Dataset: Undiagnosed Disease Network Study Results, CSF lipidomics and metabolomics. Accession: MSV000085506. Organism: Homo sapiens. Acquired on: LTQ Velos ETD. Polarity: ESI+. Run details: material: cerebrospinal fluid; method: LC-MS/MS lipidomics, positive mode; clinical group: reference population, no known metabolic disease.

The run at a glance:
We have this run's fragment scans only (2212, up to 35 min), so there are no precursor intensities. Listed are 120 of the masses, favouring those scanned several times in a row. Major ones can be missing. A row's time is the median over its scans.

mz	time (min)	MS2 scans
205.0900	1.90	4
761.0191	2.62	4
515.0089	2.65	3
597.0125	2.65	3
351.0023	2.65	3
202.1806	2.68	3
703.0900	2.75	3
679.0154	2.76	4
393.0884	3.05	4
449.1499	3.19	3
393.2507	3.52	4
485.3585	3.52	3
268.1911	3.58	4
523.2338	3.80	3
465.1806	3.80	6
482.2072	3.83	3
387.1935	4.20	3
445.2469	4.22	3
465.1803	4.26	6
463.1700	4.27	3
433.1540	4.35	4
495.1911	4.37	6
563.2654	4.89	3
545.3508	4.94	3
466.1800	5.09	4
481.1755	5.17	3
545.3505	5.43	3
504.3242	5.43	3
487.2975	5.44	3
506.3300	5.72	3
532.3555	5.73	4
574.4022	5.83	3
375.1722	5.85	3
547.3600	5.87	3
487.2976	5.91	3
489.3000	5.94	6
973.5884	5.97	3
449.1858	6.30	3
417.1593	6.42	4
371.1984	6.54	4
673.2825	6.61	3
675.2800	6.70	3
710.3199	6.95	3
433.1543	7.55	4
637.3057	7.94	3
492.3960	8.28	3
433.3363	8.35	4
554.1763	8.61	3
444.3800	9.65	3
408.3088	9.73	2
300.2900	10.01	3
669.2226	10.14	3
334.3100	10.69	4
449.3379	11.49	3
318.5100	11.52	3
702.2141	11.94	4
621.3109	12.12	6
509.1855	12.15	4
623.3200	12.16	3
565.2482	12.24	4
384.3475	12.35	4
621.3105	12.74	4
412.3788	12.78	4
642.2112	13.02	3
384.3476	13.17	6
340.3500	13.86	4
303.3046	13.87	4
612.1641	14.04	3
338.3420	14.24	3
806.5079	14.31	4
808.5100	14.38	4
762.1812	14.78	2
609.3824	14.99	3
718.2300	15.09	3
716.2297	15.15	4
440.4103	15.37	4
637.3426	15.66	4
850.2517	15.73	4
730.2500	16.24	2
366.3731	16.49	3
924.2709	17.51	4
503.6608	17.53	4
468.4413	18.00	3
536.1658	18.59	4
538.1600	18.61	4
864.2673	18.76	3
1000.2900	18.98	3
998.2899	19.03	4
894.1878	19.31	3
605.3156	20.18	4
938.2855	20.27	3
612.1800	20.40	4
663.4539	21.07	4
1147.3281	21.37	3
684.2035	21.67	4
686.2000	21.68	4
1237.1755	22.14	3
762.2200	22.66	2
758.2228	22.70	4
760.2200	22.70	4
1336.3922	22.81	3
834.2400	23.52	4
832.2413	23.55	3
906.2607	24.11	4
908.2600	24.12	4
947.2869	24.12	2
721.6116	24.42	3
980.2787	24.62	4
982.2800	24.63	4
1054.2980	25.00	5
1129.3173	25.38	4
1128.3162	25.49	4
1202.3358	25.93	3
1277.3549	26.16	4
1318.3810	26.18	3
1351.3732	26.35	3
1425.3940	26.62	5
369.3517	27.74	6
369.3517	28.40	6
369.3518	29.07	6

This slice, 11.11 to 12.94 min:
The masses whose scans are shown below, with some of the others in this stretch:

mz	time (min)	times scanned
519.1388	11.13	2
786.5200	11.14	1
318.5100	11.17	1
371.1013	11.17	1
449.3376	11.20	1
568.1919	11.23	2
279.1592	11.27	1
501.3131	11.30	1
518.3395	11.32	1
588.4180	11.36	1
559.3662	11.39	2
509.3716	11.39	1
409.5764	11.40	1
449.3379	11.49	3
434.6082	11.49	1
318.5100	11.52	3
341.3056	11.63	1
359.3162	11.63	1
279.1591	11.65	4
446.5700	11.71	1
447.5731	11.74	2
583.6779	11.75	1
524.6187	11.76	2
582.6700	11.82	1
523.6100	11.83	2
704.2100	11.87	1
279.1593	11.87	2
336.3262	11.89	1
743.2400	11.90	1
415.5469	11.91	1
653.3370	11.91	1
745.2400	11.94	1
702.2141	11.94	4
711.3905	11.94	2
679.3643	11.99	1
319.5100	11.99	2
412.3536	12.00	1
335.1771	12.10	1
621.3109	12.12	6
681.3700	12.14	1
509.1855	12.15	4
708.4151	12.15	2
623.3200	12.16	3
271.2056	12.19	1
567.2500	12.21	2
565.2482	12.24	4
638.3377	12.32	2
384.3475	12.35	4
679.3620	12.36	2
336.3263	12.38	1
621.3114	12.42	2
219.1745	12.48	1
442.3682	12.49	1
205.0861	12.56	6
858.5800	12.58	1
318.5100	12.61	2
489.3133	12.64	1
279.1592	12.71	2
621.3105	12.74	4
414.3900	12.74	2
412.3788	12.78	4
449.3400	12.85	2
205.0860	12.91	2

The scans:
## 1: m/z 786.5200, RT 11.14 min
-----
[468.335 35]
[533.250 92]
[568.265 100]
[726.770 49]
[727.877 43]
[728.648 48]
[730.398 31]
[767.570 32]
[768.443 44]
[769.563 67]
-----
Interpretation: Not annotated.

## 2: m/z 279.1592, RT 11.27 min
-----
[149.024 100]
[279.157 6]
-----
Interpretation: Ion C16H23O4+, likely [M+H]+ of C16H22O4; structure open. Likely class: Benzene and substituted derivatives.
Fragment ions:
- 149.024 = C8H5O3+
- 279.157 = C16H23O4+ (precursor)
Possible structures for C16H22O4 [M+H]+ (probability):
- Dibutyl phthalate, CCCCOC(=O)c1ccccc1C(=O)OCCCC 0.21
- Diisobutyl phthalate, CC(C)COC(=O)c1ccccc1C(=O)OCC(C)C 0.06
- Octyl hydrogen phthalate, CCCCCCCCOC(=O)c1ccccc1C(=O)O 0.06
- something else 0.67

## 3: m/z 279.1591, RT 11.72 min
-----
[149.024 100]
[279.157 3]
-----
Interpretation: Ion C16H23O4+, likely [M+H]+ of C16H22O4; structure open. Likely class: Benzene and substituted derivatives.
Fragment ions:
- 149.024 = C8H5O3+
- 279.157 = C16H23O4+ (precursor)
Possible structures for C16H22O4 [M+H]+ (probability):
- Diisobutyl phthalate, CC(C)COC(=O)c1ccccc1C(=O)OCC(C)C 0.21
- Dibutyl phthalate, CCCCOC(=O)c1ccccc1C(=O)OCCCC 0.06
- Octyl hydrogen phthalate, CCCCCCCCOC(=O)c1ccccc1C(=O)O 0.06
- 2-Methyl butyl propyl phthalate, CCCOC(=O)c1ccccc1C(=O)OCC(C)CC 0.03
- something else 0.64

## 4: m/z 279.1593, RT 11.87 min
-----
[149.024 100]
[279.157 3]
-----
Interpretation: Ion C16H23O4+, likely [M+H]+ of C16H22O4; structure open. Likely class: Benzene and substituted derivatives.
Fragment ions:
- 149.024 = C8H5O3+
- 279.157 = C16H23O4+ (precursor)
Possible structures for C16H22O4 [M+H]+ (probability):
- Diisobutyl phthalate, CC(C)COC(=O)c1ccccc1C(=O)OCC(C)C 0.21
- Octyl hydrogen phthalate, CCCCCCCCOC(=O)c1ccccc1C(=O)O 0.06
- Dibutyl phthalate, CCCCOC(=O)c1ccccc1C(=O)OCCCC 0.06
- something else 0.67

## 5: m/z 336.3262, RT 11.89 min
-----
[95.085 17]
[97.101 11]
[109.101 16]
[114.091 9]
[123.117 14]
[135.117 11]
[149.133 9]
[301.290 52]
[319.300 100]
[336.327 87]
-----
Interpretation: Ion formula C22H42NO+; adduct and structure open.
Fragment ions:
- 95.085 = C7H11+
- 97.101 = C7H13+
- 109.101 = C8H13+
- 114.091 = C6H12NO+
- 123.117 = C9H15+
- 135.117 = C10H15+
- 149.133 = C11H17+
- 301.290 = C22H37+
- 319.300 = C22H39O+
- 336.327 = C22H42NO+ (precursor)

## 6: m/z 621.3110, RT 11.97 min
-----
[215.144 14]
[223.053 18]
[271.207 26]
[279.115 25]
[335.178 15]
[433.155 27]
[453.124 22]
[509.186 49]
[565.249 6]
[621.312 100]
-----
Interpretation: Ion C33H51O7P2+, likely [M+H]+ of C33H50O7P2; structure open. Likely class: Benzene and substituted derivatives.
Fragment ions:
- 215.144 = C15H19O+
- 223.053 = C11H12O3P+
- 271.207 = C19H27O+
- 433.155 = C19H31O7P2+
- 453.124 = C21H27O7P2+
- 509.186 = C25H35O7P2+
- 565.249 = C29H43O7P2+
- 621.312 = C33H51O7P2+ (precursor)

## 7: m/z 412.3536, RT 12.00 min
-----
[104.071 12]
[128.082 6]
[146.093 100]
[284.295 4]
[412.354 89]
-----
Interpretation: Ion C23H46N3O3+, likely [M+H]+ of C23H45N3O3; structure open.
Fragment ions:
- 104.071 = C4H10NO2+
- 128.082 = C5H10N3O+
- 146.093 = C5H12N3O2+
- 412.354 = C23H46N3O3+ (precursor)
Possible structures for C23H45N3O3 [M+H]+ (probability):
- CCCCCCCCCCCCCCCCCC(=O)NC(=N)N(C)CC(=O)OC (in silico) 0.13
- CCCCCCCCCCCCCCCCCC(=O)N(CCCC(=O)O)C(=N)N (in silico) 0.03
- something else 0.84

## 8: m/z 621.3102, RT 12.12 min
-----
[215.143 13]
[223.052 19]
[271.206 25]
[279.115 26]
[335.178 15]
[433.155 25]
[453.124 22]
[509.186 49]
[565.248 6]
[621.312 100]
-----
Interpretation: Ion C33H51O7P2+, likely [M+H]+ of C33H50O7P2; structure open. Likely class: Benzene and substituted derivatives.
Fragment ions:
- 215.143 = C15H19O+
- 223.052 = C11H12O3P+
- 271.206 = C19H27O+
- 433.155 = C19H31O7P2+
- 453.124 = C21H27O7P2+
- 509.186 = C25H35O7P2+
- 565.248 = C29H43O7P2+
- 621.312 = C33H51O7P2+ (precursor)

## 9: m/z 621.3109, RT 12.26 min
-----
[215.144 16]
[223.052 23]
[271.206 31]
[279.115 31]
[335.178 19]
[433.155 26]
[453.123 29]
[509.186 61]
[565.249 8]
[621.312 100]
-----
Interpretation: Ion C33H51O7P2+, likely [M+H]+ of C33H50O7P2; structure open. Likely class: Benzene and substituted derivatives.
Fragment ions:
- 215.144 = C15H19O+
- 223.052 = C11H12O3P+
- 271.206 = C19H27O+
- 433.155 = C19H31O7P2+
- 453.123 = C21H27O7P2+
- 509.186 = C25H35O7P2+
- 565.249 = C29H43O7P2+
- 621.312 = C33H51O7P2+ (precursor)

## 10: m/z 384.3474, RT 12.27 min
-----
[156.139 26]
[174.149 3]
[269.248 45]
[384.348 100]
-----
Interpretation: Ion C23H46NO3+, likely [M+H]+ of C23H45NO3; structure open. Likely class: Fatty Acyls.
Fragment ions:
- 156.139 = C9H18NO+
- 174.149 = C9H20NO2+
- 269.248 = C17H33O2+
- 384.348 = C23H46NO3+ (precursor)

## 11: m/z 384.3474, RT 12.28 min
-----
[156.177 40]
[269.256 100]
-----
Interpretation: Tentative composition C23H46NO3+.

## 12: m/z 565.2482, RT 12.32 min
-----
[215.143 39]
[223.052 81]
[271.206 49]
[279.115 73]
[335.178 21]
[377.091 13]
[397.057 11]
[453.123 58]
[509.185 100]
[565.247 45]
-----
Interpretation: Tentative composition C29H43O7P2+.
Fragment ions:
- 215.143 = C15H19O+
- 223.052 = C11H12O3P+
- 271.206 = C19H27O+
- 279.115 = C15H20O3P+
- 377.091 = C15H23O7P2+
- 453.123 = C21H27O7P2+
- 509.185 = C25H35O7P2+
- 565.247 = C29H43O7P2+ (precursor)

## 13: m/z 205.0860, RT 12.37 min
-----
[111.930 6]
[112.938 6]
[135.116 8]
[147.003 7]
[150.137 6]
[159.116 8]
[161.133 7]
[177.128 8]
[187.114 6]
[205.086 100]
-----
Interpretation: Tentative composition C12H13O3+. A better scan would help confirm this.

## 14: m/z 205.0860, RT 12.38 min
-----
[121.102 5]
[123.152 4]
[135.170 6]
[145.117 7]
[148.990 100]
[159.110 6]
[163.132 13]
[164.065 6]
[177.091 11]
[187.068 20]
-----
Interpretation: Tentative composition C12H13O3+. A better scan would help confirm this. Some main peaks are unassigned, so the spectrum may be mixed.

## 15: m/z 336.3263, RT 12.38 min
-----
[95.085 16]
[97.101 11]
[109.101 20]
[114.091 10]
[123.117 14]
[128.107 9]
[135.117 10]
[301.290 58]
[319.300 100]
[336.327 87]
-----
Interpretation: Ion formula C22H42NO+; adduct and structure open.
Fragment ions:
- 95.085 = C7H11+
- 97.101 = C7H13+
- 109.101 = C8H13+
- 114.091 = C6H12NO+
- 123.117 = C9H15+
- 128.107 = C7H14NO+
- 135.117 = C10H15+
- 301.290 = C22H37+
- 319.300 = C22H39O+
- 336.327 = C22H42NO+ (precursor)

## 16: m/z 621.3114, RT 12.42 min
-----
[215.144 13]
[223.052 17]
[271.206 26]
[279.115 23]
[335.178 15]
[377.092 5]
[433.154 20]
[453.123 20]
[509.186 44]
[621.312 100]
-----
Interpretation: Ion C33H51O7P2+, likely [M+H]+ of C33H50O7P2; structure open. Likely class: Benzene and substituted derivatives.
Fragment ions:
- 215.144 = C15H19O+
- 223.052 = C11H12O3P+
- 271.206 = C19H27O+
- 377.092 = C15H23O7P2+
- 433.154 = C19H31O7P2+
- 453.123 = C21H27O7P2+
- 509.186 = C25H35O7P2+
- 621.312 = C33H51O7P2+ (precursor)

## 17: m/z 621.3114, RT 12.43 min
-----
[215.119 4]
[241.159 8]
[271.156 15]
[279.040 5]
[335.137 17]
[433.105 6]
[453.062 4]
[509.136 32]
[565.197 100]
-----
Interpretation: Ion formula C33H51O7P2+; adduct and structure open. A better scan would help confirm this. Some main peaks are unassigned, so the spectrum may be mixed.

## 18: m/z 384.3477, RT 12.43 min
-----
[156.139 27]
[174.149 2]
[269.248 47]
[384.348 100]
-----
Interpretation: Ion C23H46NO3+, likely [M+H]+ of C23H45NO3; structure open. Likely class: Fatty Acyls.
Fragment ions:
- 156.139 = C9H18NO+
- 174.149 = C9H20NO2+
- 269.248 = C17H33O2+
- 384.348 = C23H46NO3+ (precursor)

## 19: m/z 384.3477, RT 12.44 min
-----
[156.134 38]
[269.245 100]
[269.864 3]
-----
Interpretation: Ion formula C23H46NO3+; adduct and structure open. A better scan would help confirm this.

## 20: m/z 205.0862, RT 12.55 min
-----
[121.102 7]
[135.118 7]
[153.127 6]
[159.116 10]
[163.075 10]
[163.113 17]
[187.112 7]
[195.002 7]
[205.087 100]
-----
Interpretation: Tentative composition C12H13O3+. A better scan would help confirm this.

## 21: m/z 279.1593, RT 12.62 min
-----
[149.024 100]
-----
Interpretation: Ion C16H23O4+, likely [M+H]+ of C16H22O4; structure open.
Fragment ions:
- 149.024 = C8H5O3+
Possible structures for C16H22O4 [M+H]+ (probability):
- Diisobutyl phthalate, CC(C)COC(=O)c1ccccc1C(=O)OCC(C)C 0.21
- Octyl hydrogen phthalate, CCCCCCCCOC(=O)c1ccccc1C(=O)O 0.05
- Dibutyl phthalate, CCCCOC(=O)c1ccccc1C(=O)OCCCC 0.05
- something else 0.69

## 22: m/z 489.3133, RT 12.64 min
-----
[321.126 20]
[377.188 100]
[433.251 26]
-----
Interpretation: Ion C29H46O4P+, likely [M+H]+ of C29H45O4P; structure open.
Fragment ions:
- 321.126 = C17H22O4P+
- 377.188 = C21H30O4P+
- 433.251 = C25H38O4P+
Possible structures for C29H45O4P [M+H]+ (probability):
- bis(2,4-ditert-butylphenyl) methyl phosphate, COP(=O)(Oc1ccc(C(C)(C)C)cc1C(C)(C)C)Oc1ccc(C(C)(C)C)cc1C(C)(C)C 0.37
- something else 0.63

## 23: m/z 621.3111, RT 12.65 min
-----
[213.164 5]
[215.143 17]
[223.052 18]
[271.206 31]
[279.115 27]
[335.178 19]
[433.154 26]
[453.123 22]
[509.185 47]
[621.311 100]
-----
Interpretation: Ion C33H51O7P2+, likely [M+H]+ of C33H50O7P2; structure open.
Fragment ions:
- 213.164 = C16H21+
- 215.143 = C15H19O+
- 223.052 = C11H12O3P+
- 271.206 = C19H27O+
- 433.154 = C19H31O7P2+
- 453.123 = C21H27O7P2+
- 509.185 = C25H35O7P2+
- 621.311 = C33H51O7P2+ (precursor)

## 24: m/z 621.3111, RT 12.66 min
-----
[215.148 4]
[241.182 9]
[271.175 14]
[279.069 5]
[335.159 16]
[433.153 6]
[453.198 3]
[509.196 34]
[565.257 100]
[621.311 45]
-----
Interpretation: Ion formula C33H51O7P2+; adduct and structure open. A better scan would help confirm this. Some main peaks are unassigned, so the spectrum may be mixed.

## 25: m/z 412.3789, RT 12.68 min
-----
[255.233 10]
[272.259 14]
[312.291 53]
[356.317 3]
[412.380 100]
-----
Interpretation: Ion C25H50NO3+, likely [M+H]+ of C25H49NO3; structure open. Likely class: Fatty Acyls.
Fragment ions:
- 255.233 = C16H31O2+
- 272.259 = C16H34NO2+
- 312.291 = C19H38NO2+
- 356.317 = C21H42NO3+
- 412.380 = C25H50NO3+ (precursor)
Possible structures for C25H49NO3 [M+H]+ (probability):
- CCCCCCCCCCCCCC(=O)OCCN1C(C)(C)CC(O)CC1(C)C (in silico) 0.18
- something else 0.82

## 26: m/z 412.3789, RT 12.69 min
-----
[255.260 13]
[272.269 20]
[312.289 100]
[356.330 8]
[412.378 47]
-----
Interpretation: Ion C25H50NO3+, likely [M+H]+ of C25H49NO3; structure open. Likely class: Fatty Acyls. A better scan would help confirm this.
Fragment ions:
- 312.289 = C19H38NO2+
- 412.378 = C25H50NO3+ (precursor)
Possible structures for C25H49NO3 [M+H]+ (probability):
- CCCCCCCCCCCCCC(=O)OCCN1C(C)(C)CC(O)CC1(C)C (in silico) 0.16
- something else 0.84

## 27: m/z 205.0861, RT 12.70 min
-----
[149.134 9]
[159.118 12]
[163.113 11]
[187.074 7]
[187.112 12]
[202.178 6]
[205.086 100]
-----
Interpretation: Tentative composition C12H13O3+. A better scan would help confirm this.

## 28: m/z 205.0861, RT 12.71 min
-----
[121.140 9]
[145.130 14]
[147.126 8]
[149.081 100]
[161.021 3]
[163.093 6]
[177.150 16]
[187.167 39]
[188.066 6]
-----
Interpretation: Tentative composition C12H13O3+. A better scan would help confirm this. Some main peaks are unassigned, so the spectrum may be mixed.

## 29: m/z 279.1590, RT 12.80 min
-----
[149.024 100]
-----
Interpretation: Ion C16H23O4+, likely [M+H]+ of C16H22O4; structure open. Likely class: Benzene and substituted derivatives.
Fragment ions:
- 149.024 = C8H5O3+

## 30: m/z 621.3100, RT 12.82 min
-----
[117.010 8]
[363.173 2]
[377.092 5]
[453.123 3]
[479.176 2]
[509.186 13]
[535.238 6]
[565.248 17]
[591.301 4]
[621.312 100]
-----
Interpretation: Tentative composition C33H51O7P2+.
Fragment ions:
- 377.092 = C15H23O7P2+
- 453.123 = C21H27O7P2+
- 479.176 = C24H33O6P2+
- 509.186 = C25H35O7P2+
- 535.238 = C28H41O6P2+
- 565.248 = C29H43O7P2+
- 591.301 = C32H49O6P2+
- 621.312 = C33H51O7P2+ (precursor)
Possible structures for C33H50O7P2 [M+H]+ (probability):
- CC(C)(C)c1ccc(OP2OCC3(CO2)COP(=O)(Oc2ccc(C(C)(C)C)cc2C(C)(C)C)OC3)c(C(C)(C)C)c1 0.39
- something else 0.61

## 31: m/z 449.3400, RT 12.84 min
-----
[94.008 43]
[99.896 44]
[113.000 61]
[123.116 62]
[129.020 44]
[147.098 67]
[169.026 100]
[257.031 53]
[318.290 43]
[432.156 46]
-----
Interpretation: Tentative composition C26H45N2O4+. A better scan would help confirm this.

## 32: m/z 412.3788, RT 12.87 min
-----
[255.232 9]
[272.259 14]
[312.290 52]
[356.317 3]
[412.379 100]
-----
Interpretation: Ion C25H50NO3+, likely [M+H]+ of C25H49NO3; structure open. Likely class: Fatty Acyls.
Fragment ions:
- 255.232 = C16H31O2+
- 272.259 = C16H34NO2+
- 312.290 = C19H38NO2+
- 356.317 = C21H42NO3+
- 412.379 = C25H50NO3+ (precursor)
Possible structures for C25H49NO3 [M+H]+ (probability):
- CCCCCCCCCCCCCC(=O)OCCN1C(C)(C)CC(O)CC1(C)C (in silico) 0.18
- something else 0.82

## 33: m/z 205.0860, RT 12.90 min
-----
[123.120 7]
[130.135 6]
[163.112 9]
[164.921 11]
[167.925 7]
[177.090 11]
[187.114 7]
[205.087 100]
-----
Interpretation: Ion formula C12H13O3+; adduct and structure open. A better scan would help confirm this.

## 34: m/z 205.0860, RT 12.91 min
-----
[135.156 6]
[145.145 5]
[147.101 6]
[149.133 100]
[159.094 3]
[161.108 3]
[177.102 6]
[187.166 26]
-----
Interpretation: Tentative composition C12H13O3+. A better scan would help confirm this. Some main peaks are unassigned, so the spectrum may be mixed.

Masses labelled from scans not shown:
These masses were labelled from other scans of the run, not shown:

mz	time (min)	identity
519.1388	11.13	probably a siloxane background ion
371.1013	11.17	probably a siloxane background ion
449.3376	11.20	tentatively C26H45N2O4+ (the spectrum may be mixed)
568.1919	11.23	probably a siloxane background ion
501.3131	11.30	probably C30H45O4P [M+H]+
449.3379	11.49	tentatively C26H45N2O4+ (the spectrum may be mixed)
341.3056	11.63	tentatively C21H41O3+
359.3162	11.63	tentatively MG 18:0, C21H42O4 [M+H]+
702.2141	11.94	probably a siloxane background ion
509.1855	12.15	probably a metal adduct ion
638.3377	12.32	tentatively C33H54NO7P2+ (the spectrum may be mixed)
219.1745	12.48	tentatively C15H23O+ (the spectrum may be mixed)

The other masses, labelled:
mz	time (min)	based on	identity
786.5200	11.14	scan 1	no label
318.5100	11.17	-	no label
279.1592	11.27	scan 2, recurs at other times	probably C16H22O4 [M+H]+ (perhaps background, or a peak's tail)
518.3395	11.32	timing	probably [M+NH4]+ of the molecule that gives 501.3131 (C30H45O4P)
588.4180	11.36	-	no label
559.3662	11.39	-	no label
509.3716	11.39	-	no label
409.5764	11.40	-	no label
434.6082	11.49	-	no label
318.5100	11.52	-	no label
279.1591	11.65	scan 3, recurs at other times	probably C16H22O4 [M+H]+ (perhaps background, or a peak's tail)
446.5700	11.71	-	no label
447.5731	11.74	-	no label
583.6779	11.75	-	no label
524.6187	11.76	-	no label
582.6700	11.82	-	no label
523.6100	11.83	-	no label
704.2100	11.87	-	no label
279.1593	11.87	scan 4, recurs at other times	probably C16H22O4 [M+H]+ (perhaps background, or a peak's tail)
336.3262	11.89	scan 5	C22H42NO+
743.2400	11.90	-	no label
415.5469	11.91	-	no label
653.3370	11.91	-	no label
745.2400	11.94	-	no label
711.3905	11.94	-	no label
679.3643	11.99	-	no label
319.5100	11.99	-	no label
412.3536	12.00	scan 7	probably C23H45N3O3 [M+H]+
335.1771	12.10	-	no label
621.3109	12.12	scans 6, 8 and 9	probably C33H50O7P2 [M+H]+
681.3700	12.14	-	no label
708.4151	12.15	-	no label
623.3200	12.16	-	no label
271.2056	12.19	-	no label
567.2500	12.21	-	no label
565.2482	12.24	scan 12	tentatively C29H43O7P2+
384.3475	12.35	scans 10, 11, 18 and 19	probably C23H45NO3 [M+H]+
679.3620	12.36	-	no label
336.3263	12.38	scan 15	C22H42NO+
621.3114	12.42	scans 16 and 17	probably C33H50O7P2 [M+H]+
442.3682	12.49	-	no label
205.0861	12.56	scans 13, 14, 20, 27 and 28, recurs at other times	tentatively C12H13O3+ (perhaps background, or a peak's tail)
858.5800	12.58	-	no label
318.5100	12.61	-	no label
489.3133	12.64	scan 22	probably C29H45O4P [M+H]+
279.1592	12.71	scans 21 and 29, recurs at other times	probably C16H22O4 [M+H]+ (perhaps background, or a peak's tail)
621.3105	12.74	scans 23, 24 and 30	probably C33H50O7P2 [M+H]+
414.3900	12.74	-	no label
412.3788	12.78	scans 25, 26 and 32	probably C25H49NO3 [M+H]+
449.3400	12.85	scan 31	tentatively C26H45N2O4+
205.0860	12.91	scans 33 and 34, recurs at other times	probably C12H13O3+ (perhaps background, or a peak's tail)

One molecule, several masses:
- At 11.30 min, 2 masses probably come from one molecule, C30H45O4P: 501.3131 [M+H]+ and 518.3395 [M+NH4]+.